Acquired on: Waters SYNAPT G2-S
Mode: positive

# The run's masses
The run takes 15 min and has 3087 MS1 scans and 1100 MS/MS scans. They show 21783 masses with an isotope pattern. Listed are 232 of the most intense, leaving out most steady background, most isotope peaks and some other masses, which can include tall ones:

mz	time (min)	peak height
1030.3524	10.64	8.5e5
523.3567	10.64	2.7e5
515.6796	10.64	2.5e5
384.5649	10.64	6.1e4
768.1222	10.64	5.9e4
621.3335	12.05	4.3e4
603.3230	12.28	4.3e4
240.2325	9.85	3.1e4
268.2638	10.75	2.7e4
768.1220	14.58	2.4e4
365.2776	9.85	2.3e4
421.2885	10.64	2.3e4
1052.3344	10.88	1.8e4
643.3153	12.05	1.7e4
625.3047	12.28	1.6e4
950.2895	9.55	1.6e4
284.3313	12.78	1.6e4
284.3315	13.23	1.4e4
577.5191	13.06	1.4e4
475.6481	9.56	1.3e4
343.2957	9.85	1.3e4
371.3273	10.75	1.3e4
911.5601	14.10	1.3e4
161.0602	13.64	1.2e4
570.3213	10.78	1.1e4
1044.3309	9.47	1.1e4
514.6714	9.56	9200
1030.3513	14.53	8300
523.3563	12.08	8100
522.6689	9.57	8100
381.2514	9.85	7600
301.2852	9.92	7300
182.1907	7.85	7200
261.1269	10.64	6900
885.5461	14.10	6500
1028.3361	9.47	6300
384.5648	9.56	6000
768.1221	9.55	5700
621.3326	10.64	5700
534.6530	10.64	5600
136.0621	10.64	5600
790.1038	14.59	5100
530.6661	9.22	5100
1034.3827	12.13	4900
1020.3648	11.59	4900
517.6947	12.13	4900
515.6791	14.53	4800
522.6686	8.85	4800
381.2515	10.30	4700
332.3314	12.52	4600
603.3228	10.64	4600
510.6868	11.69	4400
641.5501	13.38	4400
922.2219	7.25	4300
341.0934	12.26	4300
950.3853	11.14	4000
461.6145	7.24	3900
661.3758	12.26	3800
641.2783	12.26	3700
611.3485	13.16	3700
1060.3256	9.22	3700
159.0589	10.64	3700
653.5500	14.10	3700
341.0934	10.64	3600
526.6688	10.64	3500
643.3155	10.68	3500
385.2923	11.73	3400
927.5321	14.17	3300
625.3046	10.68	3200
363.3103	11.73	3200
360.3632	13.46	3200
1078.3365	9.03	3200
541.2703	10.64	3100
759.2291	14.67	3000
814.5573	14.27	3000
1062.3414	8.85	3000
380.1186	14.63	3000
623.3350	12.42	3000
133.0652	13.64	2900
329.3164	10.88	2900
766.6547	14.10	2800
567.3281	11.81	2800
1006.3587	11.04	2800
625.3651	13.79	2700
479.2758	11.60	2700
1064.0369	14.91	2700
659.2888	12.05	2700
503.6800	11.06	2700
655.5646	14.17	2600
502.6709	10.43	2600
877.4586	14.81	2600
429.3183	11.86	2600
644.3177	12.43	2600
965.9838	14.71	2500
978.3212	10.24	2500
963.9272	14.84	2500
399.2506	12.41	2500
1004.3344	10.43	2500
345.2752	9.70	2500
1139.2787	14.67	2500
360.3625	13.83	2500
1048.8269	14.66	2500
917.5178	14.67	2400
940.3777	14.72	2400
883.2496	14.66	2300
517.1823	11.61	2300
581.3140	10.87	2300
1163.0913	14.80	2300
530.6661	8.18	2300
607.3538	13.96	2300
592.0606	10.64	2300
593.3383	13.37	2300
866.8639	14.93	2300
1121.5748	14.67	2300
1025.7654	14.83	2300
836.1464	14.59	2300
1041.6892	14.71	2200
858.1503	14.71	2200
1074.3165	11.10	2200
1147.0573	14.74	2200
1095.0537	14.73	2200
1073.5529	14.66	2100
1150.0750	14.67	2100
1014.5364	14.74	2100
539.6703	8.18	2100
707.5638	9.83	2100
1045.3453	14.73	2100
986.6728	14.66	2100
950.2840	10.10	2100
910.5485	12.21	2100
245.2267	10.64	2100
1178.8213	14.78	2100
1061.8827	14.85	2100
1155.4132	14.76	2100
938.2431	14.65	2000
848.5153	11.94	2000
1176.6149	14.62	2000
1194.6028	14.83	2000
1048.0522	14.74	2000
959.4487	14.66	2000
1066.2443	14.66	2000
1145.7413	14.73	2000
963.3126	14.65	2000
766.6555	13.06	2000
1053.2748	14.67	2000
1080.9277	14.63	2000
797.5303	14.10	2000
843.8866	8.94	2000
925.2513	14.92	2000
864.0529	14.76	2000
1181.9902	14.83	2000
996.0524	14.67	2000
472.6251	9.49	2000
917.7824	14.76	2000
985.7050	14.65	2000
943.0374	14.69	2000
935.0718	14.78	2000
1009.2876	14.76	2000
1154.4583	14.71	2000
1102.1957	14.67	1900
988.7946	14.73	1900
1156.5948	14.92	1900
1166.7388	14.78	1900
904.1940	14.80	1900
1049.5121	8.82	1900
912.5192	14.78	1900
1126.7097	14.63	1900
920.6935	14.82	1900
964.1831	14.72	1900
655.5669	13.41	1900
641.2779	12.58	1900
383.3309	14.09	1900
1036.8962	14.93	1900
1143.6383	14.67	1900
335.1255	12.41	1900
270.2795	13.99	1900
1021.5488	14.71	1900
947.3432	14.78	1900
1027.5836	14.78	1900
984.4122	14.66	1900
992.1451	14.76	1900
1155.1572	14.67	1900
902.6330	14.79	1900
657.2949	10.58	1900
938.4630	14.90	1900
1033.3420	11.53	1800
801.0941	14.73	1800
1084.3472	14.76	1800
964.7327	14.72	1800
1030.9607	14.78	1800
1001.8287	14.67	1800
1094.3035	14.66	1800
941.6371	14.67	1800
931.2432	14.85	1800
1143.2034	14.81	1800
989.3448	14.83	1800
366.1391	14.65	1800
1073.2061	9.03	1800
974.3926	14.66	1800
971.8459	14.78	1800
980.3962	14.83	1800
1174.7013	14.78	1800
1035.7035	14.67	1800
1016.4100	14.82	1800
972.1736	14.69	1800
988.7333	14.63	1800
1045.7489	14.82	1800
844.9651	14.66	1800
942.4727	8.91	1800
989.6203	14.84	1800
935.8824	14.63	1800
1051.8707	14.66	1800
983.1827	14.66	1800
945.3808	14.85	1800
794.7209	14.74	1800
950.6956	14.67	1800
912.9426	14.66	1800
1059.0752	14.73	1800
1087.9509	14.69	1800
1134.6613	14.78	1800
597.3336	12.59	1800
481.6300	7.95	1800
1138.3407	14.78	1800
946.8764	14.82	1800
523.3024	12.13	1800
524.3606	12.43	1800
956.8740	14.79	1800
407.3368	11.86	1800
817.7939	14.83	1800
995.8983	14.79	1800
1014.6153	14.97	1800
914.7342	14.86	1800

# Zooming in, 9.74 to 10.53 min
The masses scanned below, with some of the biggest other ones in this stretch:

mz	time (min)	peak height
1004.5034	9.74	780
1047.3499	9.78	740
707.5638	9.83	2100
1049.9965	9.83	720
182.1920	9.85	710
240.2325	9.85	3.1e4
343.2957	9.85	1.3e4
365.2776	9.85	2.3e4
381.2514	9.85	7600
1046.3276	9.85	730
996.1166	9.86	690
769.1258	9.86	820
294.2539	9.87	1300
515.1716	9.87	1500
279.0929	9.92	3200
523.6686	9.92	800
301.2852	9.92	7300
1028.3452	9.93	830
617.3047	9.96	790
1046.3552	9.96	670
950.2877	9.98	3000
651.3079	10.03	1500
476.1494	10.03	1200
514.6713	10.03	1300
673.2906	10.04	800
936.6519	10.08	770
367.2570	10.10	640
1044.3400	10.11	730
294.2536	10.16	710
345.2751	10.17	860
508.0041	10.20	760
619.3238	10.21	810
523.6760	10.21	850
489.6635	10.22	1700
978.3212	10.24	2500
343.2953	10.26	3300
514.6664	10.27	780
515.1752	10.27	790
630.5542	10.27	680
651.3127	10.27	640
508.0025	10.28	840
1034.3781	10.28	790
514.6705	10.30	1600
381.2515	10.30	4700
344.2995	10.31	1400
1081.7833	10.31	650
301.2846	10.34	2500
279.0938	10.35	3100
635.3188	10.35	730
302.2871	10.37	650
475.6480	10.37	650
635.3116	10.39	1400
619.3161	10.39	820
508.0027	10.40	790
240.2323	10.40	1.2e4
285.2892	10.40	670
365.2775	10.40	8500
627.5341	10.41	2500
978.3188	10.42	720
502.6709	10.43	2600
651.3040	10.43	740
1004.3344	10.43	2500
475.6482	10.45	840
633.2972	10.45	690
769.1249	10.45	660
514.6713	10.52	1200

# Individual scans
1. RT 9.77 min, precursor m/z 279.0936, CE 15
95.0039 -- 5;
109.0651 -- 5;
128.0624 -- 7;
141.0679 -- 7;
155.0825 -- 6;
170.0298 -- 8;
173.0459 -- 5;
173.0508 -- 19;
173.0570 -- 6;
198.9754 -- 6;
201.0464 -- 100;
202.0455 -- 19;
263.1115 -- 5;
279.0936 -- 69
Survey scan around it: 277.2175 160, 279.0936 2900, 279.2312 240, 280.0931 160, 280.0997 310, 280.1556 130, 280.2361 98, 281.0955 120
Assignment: Likely formula C18H15OP ([M+H]+, ion C18H16OP+). Confidence 0.93. Likely class: Benzene and substituted derivatives. A better scan would help confirm this.
Ranked candidates for C18H15OP [M+H]+:
- Triphenylphosphine oxide, O=P(c1ccccc1)(c1ccccc1)c1ccccc1 (0.10)
- none of these (0.90)
Fragment ions:
- 279.0936 = precursor
- 201.0464 = C12H10OP+ (C6H6 lost)

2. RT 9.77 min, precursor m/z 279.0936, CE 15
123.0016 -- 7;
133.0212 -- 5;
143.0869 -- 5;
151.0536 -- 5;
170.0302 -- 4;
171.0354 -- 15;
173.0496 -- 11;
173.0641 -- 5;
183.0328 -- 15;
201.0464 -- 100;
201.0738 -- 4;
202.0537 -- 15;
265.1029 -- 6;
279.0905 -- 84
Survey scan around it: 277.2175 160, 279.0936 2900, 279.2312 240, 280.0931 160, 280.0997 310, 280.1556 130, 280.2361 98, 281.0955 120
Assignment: [M+H]+ of C18H15OP; best candidate, uncertain: Triphenylphosphine oxide, O=P(c1ccccc1)(c1ccccc1)c1ccccc1. Confidence 0.69.
Ranked candidates for C18H15OP [M+H]+:
- Triphenylphosphine oxide, O=P(c1ccccc1)(c1ccccc1)c1ccccc1 (0.69)
- none of these (0.31)
Fragment ions:
- 279.0905 = precursor
- 201.0464 = C12H10OP+ (C6H6 lost)

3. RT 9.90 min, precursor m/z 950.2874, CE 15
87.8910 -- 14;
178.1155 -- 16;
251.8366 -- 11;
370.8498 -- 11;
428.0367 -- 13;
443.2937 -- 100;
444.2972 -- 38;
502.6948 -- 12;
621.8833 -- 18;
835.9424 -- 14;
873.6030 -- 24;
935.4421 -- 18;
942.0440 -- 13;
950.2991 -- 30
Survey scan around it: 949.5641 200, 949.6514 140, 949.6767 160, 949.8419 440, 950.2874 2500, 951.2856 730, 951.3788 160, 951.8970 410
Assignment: Likely formula C33H58N7O17P3S ([M+H]+, ion C33H59N7O17P3S+). Confidence 0.74.
Ranked candidates for C33H58N7O17P3S [M+H]+:
- dodecanoyl-CoA, CCCCCCCCCCCC(=O)SCCNC(=O)CCNC(=O)C(O)C(C)(C)COP(=O)(O)OP(=O)(O)OCC1OC(n2cnc3c(N)ncnc32)C(O)C1OP(=O)(O)O (0.35)
- 3-methylundecanoyl-CoA, CCCCCCCCC(C)CC(=O)SCCNC(=O)CCNC(=O)C(O)C(C)(C)COP(=O)(O)OP(=O)(O)OCC1OC(n2cnc3c(N)ncnc32)C(O)C1OP(=O)(O)O (0.13)
- CC(C)CCCCCCCCC(=O)SCCNC(=O)CCNC(=O)C(O)C(C)(C)COP(=O)(O)OP(=O)(O)OCC1OC(n2cnc3c(N)ncnc32)C(O)C1OP(=O)(O)O (0.10)
- CCC(C)CCCCCCCC(=O)SCCNC(=O)CCNC(=O)C(O)C(C)(C)COP(=O)(O)OP(=O)(O)OCC1OC(n2cnc3c(N)ncnc32)C(O)C1OP(=O)(O)O (0.05)
- none of these (0.37)

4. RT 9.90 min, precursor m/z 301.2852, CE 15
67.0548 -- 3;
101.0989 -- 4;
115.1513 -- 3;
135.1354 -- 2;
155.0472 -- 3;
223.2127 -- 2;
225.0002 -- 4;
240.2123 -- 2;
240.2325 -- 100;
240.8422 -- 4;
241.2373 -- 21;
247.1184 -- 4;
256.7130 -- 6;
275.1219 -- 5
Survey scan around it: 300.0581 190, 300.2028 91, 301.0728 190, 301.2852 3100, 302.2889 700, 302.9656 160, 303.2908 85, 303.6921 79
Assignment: [M+H]+ of C17H36N2O2; a weak lead is lauramidopropyl dimethylamine oxide, CCCCCCCCCCCC(=O)NCCC[N+](C)(C)[O-] or something close to it. Confidence 0.62.
Fragment ions:
- 240.2325 = C15H30NO+ (C2H7NO lost)

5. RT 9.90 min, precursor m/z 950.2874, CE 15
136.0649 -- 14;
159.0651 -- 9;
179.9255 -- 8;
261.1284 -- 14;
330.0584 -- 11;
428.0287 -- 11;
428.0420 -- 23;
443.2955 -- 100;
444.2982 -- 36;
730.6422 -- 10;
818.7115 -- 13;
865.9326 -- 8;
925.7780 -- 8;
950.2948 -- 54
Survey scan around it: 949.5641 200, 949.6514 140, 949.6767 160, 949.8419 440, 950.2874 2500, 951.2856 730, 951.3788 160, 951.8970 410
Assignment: Likely formula C33H58N7O17P3S ([M+H]+, ion C33H59N7O17P3S+). Confidence 0.74. Likely class: Fatty Acyls.
Ranked candidates for C33H58N7O17P3S [M+H]+:
- dodecanoyl-CoA, CCCCCCCCCCCC(=O)SCCNC(=O)CCNC(=O)C(O)C(C)(C)COP(=O)(O)OP(=O)(O)OCC1OC(n2cnc3c(N)ncnc32)C(O)C1OP(=O)(O)O (0.32)
- 3-methylundecanoyl-CoA, CCCCCCCCC(C)CC(=O)SCCNC(=O)CCNC(=O)C(O)C(C)(C)COP(=O)(O)OP(=O)(O)OCC1OC(n2cnc3c(N)ncnc32)C(O)C1OP(=O)(O)O (0.12)
- CC(C)CCCCCCCCC(=O)SCCNC(=O)CCNC(=O)C(O)C(C)(C)COP(=O)(O)OP(=O)(O)OCC1OC(n2cnc3c(N)ncnc32)C(O)C1OP(=O)(O)O (0.09)
- CCC(C)CCCCCCCC(=O)SCCNC(=O)CCNC(=O)C(O)C(C)(C)COP(=O)(O)OP(=O)(O)OCC1OC(n2cnc3c(N)ncnc32)C(O)C1OP(=O)(O)O (0.07)
- none of these (0.40)
Fragment ions:
- 950.2948 = precursor
- 179.9255 = C2NO5P2+

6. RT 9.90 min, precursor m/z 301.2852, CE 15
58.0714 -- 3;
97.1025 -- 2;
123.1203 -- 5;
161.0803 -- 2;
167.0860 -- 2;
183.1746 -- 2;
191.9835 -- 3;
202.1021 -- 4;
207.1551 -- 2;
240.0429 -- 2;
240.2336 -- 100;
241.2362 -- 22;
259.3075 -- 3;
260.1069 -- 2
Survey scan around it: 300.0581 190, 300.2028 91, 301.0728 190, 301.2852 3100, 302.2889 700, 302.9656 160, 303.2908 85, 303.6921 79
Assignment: [M+H]+ of C17H36N2O2; a weak lead is lauramidopropyl dimethylamine oxide, CCCCCCCCCCCC(=O)NCCC[N+](C)(C)[O-] or something close to it. Confidence 0.63.
Fragment ions:
- 240.2336 = C15H30NO+ (C2H7NO lost)

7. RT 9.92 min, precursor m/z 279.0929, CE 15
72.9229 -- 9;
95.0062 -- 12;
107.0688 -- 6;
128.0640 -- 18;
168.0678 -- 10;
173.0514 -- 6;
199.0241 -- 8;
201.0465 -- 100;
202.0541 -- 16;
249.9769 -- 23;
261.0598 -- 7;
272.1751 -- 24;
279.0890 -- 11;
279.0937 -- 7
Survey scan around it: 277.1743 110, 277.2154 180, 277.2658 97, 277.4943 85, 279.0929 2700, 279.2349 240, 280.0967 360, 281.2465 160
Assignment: Likely Triphenylphosphine oxide, O=P(c1ccccc1)(c1ccccc1)c1ccccc1 (C18H15OP, [M+H]+). Confidence 0.87. Likely class: Benzene and substituted derivatives.
Ranked candidates for C18H15OP [M+H]+:
- Triphenylphosphine oxide, O=P(c1ccccc1)(c1ccccc1)c1ccccc1 (0.87)
- none of these (0.13)
Fragment ions:
- 279.0937 = precursor
- 279.0890 = precursor
- 201.0465 = C12H10OP+ (piece *P(=O)(c1ccccc1)c1ccccc1)

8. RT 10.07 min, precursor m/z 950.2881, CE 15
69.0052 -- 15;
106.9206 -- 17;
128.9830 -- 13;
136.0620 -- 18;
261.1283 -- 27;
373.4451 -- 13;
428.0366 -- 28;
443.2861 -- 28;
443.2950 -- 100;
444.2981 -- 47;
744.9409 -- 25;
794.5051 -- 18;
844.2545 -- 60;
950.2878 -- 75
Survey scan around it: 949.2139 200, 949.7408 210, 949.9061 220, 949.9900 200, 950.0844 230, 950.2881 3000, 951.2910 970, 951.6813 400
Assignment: Ion formula probably C33H59N7O17P3S+. Confidence 0.67.
Ranked candidates for C33H58N7O17P3S [M+H]+:
- dodecanoyl-CoA, CCCCCCCCCCCC(=O)SCCNC(=O)CCNC(=O)C(O)C(C)(C)COP(=O)(O)OP(=O)(O)OCC1OC(n2cnc3c(N)ncnc32)C(O)C1OP(=O)(O)O (0.38)
- 3-methylundecanoyl-CoA, CCCCCCCCC(C)CC(=O)SCCNC(=O)CCNC(=O)C(O)C(C)(C)COP(=O)(O)OP(=O)(O)OCC1OC(n2cnc3c(N)ncnc32)C(O)C1OP(=O)(O)O (0.12)
- none of these (0.50)

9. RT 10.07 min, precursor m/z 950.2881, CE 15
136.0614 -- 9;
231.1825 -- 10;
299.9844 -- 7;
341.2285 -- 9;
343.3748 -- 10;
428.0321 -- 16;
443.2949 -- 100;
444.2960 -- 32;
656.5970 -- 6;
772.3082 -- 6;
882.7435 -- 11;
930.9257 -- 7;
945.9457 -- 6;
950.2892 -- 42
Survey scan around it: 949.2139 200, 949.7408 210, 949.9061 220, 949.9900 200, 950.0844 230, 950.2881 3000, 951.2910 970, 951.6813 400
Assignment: Likely formula C33H58N7O17P3S ([M+H]+, ion C33H59N7O17P3S+). Confidence 0.74. Likely class: Fatty Acyls.
Ranked candidates for C33H58N7O17P3S [M+H]+:
- dodecanoyl-CoA, CCCCCCCCCCCC(=O)SCCNC(=O)CCNC(=O)C(O)C(C)(C)COP(=O)(O)OP(=O)(O)OCC1OC(n2cnc3c(N)ncnc32)C(O)C1OP(=O)(O)O (0.29)
- 3-methylundecanoyl-CoA, CCCCCCCCC(C)CC(=O)SCCNC(=O)CCNC(=O)C(O)C(C)(C)COP(=O)(O)OP(=O)(O)OCC1OC(n2cnc3c(N)ncnc32)C(O)C1OP(=O)(O)O (0.13)
- CC(C)CCCCCCCCC(=O)SCCNC(=O)CCNC(=O)C(O)C(C)(C)COP(=O)(O)OP(=O)(O)OCC1OC(n2cnc3c(N)ncnc32)C(O)C1OP(=O)(O)O (0.09)
- CCC(C)CCCCCCCC(=O)SCCNC(=O)CCNC(=O)C(O)C(C)(C)COP(=O)(O)OP(=O)(O)OCC1OC(n2cnc3c(N)ncnc32)C(O)C1OP(=O)(O)O (0.06)
- none of these (0.43)
Fragment ions:
- 950.2892 = precursor
- 343.3748 = C20H47N4+

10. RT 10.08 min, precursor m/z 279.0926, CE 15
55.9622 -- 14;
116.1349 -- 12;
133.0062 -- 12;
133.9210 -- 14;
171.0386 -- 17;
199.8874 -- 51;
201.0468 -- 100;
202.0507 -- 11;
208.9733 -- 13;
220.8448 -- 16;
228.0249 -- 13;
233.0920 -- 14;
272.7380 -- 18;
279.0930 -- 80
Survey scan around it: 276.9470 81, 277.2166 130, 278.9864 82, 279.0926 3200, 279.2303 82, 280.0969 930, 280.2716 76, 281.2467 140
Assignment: [M+H]+ of C18H15OP; best candidate, uncertain: Triphenylphosphine oxide, O=P(c1ccccc1)(c1ccccc1)c1ccccc1. Some main peaks are unassigned, so the spectrum may be mixed.

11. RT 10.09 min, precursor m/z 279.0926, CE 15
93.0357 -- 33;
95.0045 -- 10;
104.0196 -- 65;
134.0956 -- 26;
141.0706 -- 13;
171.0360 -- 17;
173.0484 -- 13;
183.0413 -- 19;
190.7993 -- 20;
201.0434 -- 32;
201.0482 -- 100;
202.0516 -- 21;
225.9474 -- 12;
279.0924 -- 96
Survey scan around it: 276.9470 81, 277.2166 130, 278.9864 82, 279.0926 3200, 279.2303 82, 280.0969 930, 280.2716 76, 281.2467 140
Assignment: Ion formula C18H16OP+; adduct and structure open. A better scan would help confirm this.

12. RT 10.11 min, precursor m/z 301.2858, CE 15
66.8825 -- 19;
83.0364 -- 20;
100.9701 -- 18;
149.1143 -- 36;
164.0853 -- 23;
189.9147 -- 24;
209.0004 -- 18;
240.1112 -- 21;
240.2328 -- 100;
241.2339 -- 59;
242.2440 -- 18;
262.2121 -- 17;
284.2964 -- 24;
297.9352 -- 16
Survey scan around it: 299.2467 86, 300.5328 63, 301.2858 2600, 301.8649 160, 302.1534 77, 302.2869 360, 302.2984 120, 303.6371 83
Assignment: Ion formula C17H37N2O2+; adduct and structure open. A better scan would help confirm this. Some main peaks are unassigned, so the spectrum may be mixed.

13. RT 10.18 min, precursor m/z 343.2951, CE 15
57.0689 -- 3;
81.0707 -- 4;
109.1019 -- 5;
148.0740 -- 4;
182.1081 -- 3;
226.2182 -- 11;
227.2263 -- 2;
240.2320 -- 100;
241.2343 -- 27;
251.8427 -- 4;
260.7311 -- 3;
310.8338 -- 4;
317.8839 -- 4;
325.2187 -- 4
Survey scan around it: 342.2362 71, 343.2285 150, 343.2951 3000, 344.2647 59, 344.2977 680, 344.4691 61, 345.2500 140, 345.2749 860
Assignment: Ion formula C19H39N2O3+; adduct and structure open. Confidence 1.00.
Fragment ions:
- 240.2320 = C15H30NO+
- 226.2182 = C14H28NO+
- 148.0740 = C9H10NO+
- 109.1019 = C8H13+
- 81.0707 = C6H9+

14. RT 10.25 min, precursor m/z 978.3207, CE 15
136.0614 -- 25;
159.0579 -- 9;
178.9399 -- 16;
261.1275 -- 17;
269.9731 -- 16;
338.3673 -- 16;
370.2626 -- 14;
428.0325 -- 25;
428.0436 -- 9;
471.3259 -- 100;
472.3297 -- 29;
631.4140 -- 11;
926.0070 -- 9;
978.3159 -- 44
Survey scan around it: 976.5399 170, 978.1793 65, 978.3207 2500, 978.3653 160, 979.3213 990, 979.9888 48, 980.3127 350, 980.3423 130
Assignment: Likely formula C35H62N7O17P3S ([M+H]+, ion C35H63N7O17P3S+). Confidence 0.90. Likely class: Fatty Acyls.
Ranked candidates for C35H62N7O17P3S [M+H]+:
- myristoylCoA, CCCCCCCCCCCCCC(=O)SCCNC(=O)CCNC(=O)C(O)C(C)(C)COP(=O)(O)OP(=O)(O)OCC1OC(n2cnc3c(N)ncnc32)C(O)C1OP(=O)(O)O (0.15)
- CCCCCCCCCC(C)CCC(=O)SCCNC(=O)CCNC(=O)C(O)C(C)(C)COP(=O)(O)OP(=O)(O)OCC1OC(n2cnc3c(N)ncnc32)C(O)C1OP(=O)(O)O (0.05)
- CCCC(C)CCCCCCCCC(=O)SCCNC(=O)CCNC(=O)C(O)C(C)(C)COP(=O)(O)OP(=O)(O)OCC1OC(n2cnc3c(N)ncnc32)C(O)C1OP(=O)(O)O (0.04)
- CCCCCCCC(C)CCCCC(=O)SCCNC(=O)CCNC(=O)C(O)C(C)(C)COP(=O)(O)OP(=O)(O)OCC1OC(n2cnc3c(N)ncnc32)C(O)C1OP(=O)(O)O (0.04)
- CCCCCCCCCCC(C)CC(=O)SCCNC(=O)CCNC(=O)C(O)C(C)(C)COP(=O)(O)OP(=O)(O)OCC1OC(n2cnc3c(N)ncnc32)C(O)C1OP(=O)(O)O (0.04)
- none of these (0.68)

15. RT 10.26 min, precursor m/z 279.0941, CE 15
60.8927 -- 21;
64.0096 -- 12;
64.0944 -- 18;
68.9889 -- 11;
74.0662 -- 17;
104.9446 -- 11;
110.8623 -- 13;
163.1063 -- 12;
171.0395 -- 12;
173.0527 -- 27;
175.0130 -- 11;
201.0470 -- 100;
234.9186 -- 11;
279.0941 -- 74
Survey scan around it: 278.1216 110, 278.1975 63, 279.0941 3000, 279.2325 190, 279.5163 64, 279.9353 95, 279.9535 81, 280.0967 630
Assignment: [M+H]+ of C18H15OP; best candidate, uncertain: Triphenylphosphine oxide, O=P(c1ccccc1)(c1ccccc1)c1ccccc1.

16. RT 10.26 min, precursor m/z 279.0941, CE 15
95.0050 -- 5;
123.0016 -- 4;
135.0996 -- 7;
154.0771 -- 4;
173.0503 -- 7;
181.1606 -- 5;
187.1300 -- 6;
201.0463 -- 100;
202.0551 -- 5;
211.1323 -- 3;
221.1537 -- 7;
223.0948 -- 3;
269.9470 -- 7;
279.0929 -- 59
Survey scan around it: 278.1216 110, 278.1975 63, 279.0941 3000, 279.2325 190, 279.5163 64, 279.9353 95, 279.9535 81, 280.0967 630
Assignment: [M+H]+ of C18H15OP; best candidate, uncertain: Triphenylphosphine oxide, O=P(c1ccccc1)(c1ccccc1)c1ccccc1. Confidence 0.62. Likely class: Benzene and substituted derivatives.
Ranked candidates for C18H15OP [M+H]+:
- Triphenylphosphine oxide, O=P(c1ccccc1)(c1ccccc1)c1ccccc1 (0.62)
- none of these (0.38)
Fragment ions:
- 279.0929 = precursor
- 201.0463 = C12H10OP+ (C6H6 lost)

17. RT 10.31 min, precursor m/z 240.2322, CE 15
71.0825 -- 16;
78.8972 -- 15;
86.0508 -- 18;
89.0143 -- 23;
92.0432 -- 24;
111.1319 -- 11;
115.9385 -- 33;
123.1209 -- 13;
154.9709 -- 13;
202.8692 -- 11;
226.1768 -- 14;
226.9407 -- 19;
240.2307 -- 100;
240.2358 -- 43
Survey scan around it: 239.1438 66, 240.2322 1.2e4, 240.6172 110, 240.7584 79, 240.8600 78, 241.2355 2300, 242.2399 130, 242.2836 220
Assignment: Ion formula probably C15H30NO+. A better scan would help confirm this. Some main peaks are unassigned, so the spectrum may be mixed.

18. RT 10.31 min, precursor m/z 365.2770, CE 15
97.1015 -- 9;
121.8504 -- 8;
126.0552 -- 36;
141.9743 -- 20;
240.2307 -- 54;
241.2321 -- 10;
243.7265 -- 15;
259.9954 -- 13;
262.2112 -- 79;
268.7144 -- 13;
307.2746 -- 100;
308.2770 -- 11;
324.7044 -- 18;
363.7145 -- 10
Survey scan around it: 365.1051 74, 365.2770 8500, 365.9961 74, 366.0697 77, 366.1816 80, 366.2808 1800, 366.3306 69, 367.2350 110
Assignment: [M+Na]+ of C19H38N2O3: Lauramidopropyl betaine, CCCCCCCCCCCC(=O)NCCC[N+](C)(C)CC(=O)[O-], or an isomer much like it. Confidence 0.90. Likely class: Carboxylic acids and derivatives.
Fragment ions:
- 307.2746 = C19H35N2O+
- 262.2112 = C15H29NNaO+
- 240.2307 = C15H30NO+
- 126.0552 = C6H8NO2+
- 97.1015 = C7H13+

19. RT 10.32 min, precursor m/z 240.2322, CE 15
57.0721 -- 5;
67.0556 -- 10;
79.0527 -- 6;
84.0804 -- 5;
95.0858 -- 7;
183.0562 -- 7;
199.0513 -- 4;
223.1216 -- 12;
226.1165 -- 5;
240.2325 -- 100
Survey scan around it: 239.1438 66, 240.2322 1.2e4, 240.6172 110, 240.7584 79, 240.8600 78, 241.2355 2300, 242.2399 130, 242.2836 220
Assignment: Ion formula probably C15H30NO+. A better scan would help confirm this.

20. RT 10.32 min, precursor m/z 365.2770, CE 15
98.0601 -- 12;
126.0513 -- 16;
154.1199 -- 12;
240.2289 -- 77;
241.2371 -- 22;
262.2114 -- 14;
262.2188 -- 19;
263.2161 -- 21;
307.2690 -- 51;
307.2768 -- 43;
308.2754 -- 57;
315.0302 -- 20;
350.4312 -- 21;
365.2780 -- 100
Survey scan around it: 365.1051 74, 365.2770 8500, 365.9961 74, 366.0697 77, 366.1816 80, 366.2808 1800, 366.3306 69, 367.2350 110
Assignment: Likely Lauramidopropyl betaine, CCCCCCCCCCCC(=O)NCCC[N+](C)(C)CC(=O)[O-] or a close isomer (C19H38N2O3, [M+Na]+). Confidence 0.87.
Fragment ions:
- 365.2780 = precursor
- 307.2690 = C17H36N2NaO+ (C2H2O2 lost)
- 262.2114 = C15H29NNaO+
- 240.2289 = C15H30NO+
- 154.1199 = C7H17NNaO+
- 126.0513 = C4H9NNaO2+
- 98.0601 = C5H8NO+

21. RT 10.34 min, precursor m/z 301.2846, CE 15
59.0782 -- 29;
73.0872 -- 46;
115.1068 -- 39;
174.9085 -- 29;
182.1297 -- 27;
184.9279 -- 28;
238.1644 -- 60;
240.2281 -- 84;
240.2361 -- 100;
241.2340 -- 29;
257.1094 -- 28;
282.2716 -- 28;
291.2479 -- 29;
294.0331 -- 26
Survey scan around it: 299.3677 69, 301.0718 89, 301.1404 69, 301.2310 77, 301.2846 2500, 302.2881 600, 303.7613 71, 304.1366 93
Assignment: Ion formula C17H37N2O2+; adduct and structure open. A better scan would help confirm this. Some main peaks are unassigned, so the spectrum may be mixed.

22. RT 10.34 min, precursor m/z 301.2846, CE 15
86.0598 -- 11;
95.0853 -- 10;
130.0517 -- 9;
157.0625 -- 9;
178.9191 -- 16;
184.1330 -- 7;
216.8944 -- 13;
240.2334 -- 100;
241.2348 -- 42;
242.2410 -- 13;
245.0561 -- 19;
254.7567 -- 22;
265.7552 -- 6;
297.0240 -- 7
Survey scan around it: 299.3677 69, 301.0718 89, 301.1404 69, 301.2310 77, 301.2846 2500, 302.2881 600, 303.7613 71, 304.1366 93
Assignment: Ion formula C17H37N2O2+; adduct and structure open. A better scan would help confirm this. Some main peaks are unassigned, so the spectrum may be mixed.

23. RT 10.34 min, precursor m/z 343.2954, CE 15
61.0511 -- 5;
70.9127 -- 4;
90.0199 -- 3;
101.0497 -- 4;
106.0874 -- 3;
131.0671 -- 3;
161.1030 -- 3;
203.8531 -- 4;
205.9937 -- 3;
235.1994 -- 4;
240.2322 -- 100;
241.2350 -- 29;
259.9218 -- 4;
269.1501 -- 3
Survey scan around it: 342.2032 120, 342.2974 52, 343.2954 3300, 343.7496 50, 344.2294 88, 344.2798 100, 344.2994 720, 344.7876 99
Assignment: Ion formula probably C19H39N2O3+. Confidence 0.90. Likely class: Carboxylic acids and derivatives.
Fragment ions:
- 240.2322 = C15H30NO+
- 235.1994 = C11H27N2O3+

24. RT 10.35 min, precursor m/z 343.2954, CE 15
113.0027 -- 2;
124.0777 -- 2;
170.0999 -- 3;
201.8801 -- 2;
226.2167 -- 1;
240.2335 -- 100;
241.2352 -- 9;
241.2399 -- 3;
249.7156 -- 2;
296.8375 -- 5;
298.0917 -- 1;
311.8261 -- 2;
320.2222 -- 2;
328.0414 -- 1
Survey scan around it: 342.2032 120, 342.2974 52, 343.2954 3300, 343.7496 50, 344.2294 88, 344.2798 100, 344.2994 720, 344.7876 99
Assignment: Ion formula C19H39N2O3+; adduct and structure open. Confidence 1.00.
Fragment ions:
- 240.2335 = C15H30NO+

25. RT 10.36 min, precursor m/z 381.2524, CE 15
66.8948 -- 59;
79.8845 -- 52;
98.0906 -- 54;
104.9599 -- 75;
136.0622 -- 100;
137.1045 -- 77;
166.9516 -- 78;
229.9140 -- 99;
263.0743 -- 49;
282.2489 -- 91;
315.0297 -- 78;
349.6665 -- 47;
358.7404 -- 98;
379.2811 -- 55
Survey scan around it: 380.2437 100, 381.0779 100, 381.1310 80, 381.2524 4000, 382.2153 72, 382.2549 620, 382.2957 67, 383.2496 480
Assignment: Ion formula probably C19H38KN2O3+. Another ion of the same compound would help confirm this. Some main peaks are unassigned, so the spectrum may be mixed.

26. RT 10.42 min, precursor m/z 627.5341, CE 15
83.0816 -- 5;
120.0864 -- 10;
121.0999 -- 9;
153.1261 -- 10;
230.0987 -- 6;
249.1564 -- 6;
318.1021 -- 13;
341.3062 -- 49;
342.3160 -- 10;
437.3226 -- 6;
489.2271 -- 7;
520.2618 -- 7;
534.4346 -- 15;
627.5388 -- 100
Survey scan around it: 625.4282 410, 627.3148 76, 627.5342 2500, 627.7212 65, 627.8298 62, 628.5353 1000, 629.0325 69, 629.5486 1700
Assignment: Ion formula probably C41H71O4+. The call may need more than this one scan.

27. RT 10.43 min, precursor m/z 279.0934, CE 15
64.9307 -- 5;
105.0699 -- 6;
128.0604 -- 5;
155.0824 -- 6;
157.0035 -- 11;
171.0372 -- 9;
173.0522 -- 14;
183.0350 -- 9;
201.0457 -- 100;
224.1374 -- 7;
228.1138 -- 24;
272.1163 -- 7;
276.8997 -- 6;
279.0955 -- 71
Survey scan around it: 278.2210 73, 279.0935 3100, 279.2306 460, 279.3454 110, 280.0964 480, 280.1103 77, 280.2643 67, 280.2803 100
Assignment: Likely Triphenylphosphine oxide, O=P(c1ccccc1)(c1ccccc1)c1ccccc1 (C18H15OP, [M+H]+). Confidence 0.87. Likely class: Benzene and substituted derivatives.
Ranked candidates for C18H15OP [M+H]+:
- Triphenylphosphine oxide, O=P(c1ccccc1)(c1ccccc1)c1ccccc1 (0.87)
- none of these (0.13)
Fragment ions:
- 201.0457 = C12H10OP+ (piece *P(=O)(c1ccccc1)c1ccccc1)

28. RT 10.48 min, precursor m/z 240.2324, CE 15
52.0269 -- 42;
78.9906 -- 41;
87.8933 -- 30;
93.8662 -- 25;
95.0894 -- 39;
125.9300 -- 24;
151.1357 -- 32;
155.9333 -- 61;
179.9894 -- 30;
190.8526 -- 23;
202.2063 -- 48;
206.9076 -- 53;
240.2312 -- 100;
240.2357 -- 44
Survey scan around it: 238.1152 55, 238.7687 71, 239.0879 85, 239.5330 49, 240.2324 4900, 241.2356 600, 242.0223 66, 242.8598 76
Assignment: Ion formula probably C15H30NO+. A better scan would help confirm this. Some main peaks are unassigned, so the spectrum may be mixed.

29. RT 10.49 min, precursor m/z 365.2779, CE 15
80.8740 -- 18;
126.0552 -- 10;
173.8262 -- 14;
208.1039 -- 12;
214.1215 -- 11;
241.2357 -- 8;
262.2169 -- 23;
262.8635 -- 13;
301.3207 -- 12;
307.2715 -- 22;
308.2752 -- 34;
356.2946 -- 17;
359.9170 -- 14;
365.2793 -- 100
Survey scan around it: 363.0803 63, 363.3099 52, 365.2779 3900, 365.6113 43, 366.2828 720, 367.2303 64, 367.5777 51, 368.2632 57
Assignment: Ion formula probably C19H38N2NaO3+. A better scan would help confirm this.

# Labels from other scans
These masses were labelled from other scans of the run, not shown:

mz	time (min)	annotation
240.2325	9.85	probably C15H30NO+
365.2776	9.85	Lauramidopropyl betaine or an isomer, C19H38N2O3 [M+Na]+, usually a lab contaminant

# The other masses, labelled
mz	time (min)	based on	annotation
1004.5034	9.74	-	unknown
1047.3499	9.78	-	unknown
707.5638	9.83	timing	probably [2M+Na]+ of the molecule that gives 365.2776 (Lauramidopropyl betaine or an isomer), usually a lab contaminant
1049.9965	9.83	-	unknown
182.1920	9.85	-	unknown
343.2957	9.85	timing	probably [M+H]+ of the molecule that gives 365.2776 (Lauramidopropyl betaine or an isomer), usually a lab contaminant
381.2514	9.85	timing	probably [M+K]+ of the molecule that gives 365.2776 (Lauramidopropyl betaine or an isomer), usually a lab contaminant
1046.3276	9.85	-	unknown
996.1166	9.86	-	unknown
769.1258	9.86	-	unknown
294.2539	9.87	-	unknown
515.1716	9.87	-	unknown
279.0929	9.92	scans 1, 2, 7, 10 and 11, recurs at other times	likely Triphenylphosphine oxide, C18H15OP [M+H]+, usually a lab contaminant (perhaps background, or a peak's tail)
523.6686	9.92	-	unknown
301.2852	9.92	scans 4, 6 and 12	tentatively lauramidopropyl dimethylamine oxide or an isomer, C17H36N2O2 [M+H]+, usually a lab contaminant
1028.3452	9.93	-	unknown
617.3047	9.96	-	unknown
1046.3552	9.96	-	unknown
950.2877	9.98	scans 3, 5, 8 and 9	probably C33H58N7O17P3S [M+H]+
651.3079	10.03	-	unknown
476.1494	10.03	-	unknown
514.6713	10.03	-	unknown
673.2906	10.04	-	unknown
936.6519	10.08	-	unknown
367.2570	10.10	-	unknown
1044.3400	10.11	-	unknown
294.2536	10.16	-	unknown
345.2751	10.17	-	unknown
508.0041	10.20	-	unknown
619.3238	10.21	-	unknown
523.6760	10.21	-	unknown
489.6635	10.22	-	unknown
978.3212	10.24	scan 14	probably C35H62N7O17P3S [M+H]+
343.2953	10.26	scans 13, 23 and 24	C19H39N2O3+
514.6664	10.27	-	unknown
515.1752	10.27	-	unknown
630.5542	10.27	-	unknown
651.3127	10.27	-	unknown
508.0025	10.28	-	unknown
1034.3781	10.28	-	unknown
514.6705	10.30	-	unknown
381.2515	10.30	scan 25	tentatively C19H38KN2O3+ (the spectrum may be mixed)
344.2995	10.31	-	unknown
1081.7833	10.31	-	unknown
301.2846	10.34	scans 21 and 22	probably C17H37N2O2+ (the spectrum may be mixed)
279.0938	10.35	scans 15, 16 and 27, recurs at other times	likely Triphenylphosphine oxide, C18H15OP [M+H]+, usually a lab contaminant (perhaps background, or a peak's tail)
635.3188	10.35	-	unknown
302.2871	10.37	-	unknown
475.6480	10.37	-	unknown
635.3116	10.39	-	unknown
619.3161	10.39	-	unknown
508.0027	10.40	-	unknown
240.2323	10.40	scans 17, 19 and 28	tentatively C15H30NO+ (the spectrum may be mixed)
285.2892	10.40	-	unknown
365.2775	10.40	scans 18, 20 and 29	Lauramidopropyl betaine or an isomer, C19H38N2O3 [M+Na]+, usually a lab contaminant
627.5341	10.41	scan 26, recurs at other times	tentatively C41H71O4+ (perhaps background, or a peak's tail)
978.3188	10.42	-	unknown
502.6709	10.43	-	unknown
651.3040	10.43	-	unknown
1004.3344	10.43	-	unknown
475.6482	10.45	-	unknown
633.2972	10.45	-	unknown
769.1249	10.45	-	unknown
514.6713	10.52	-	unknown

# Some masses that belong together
- At 9.85 min, 4 masses probably come from one molecule, Lauramidopropyl betaine or an isomer (C19H38N2O3), usually a lab contaminant: 365.2776 [M+Na]+, 343.2957 [M+H]+, 381.2514 [M+K]+ and 707.5638 [2M+Na]+.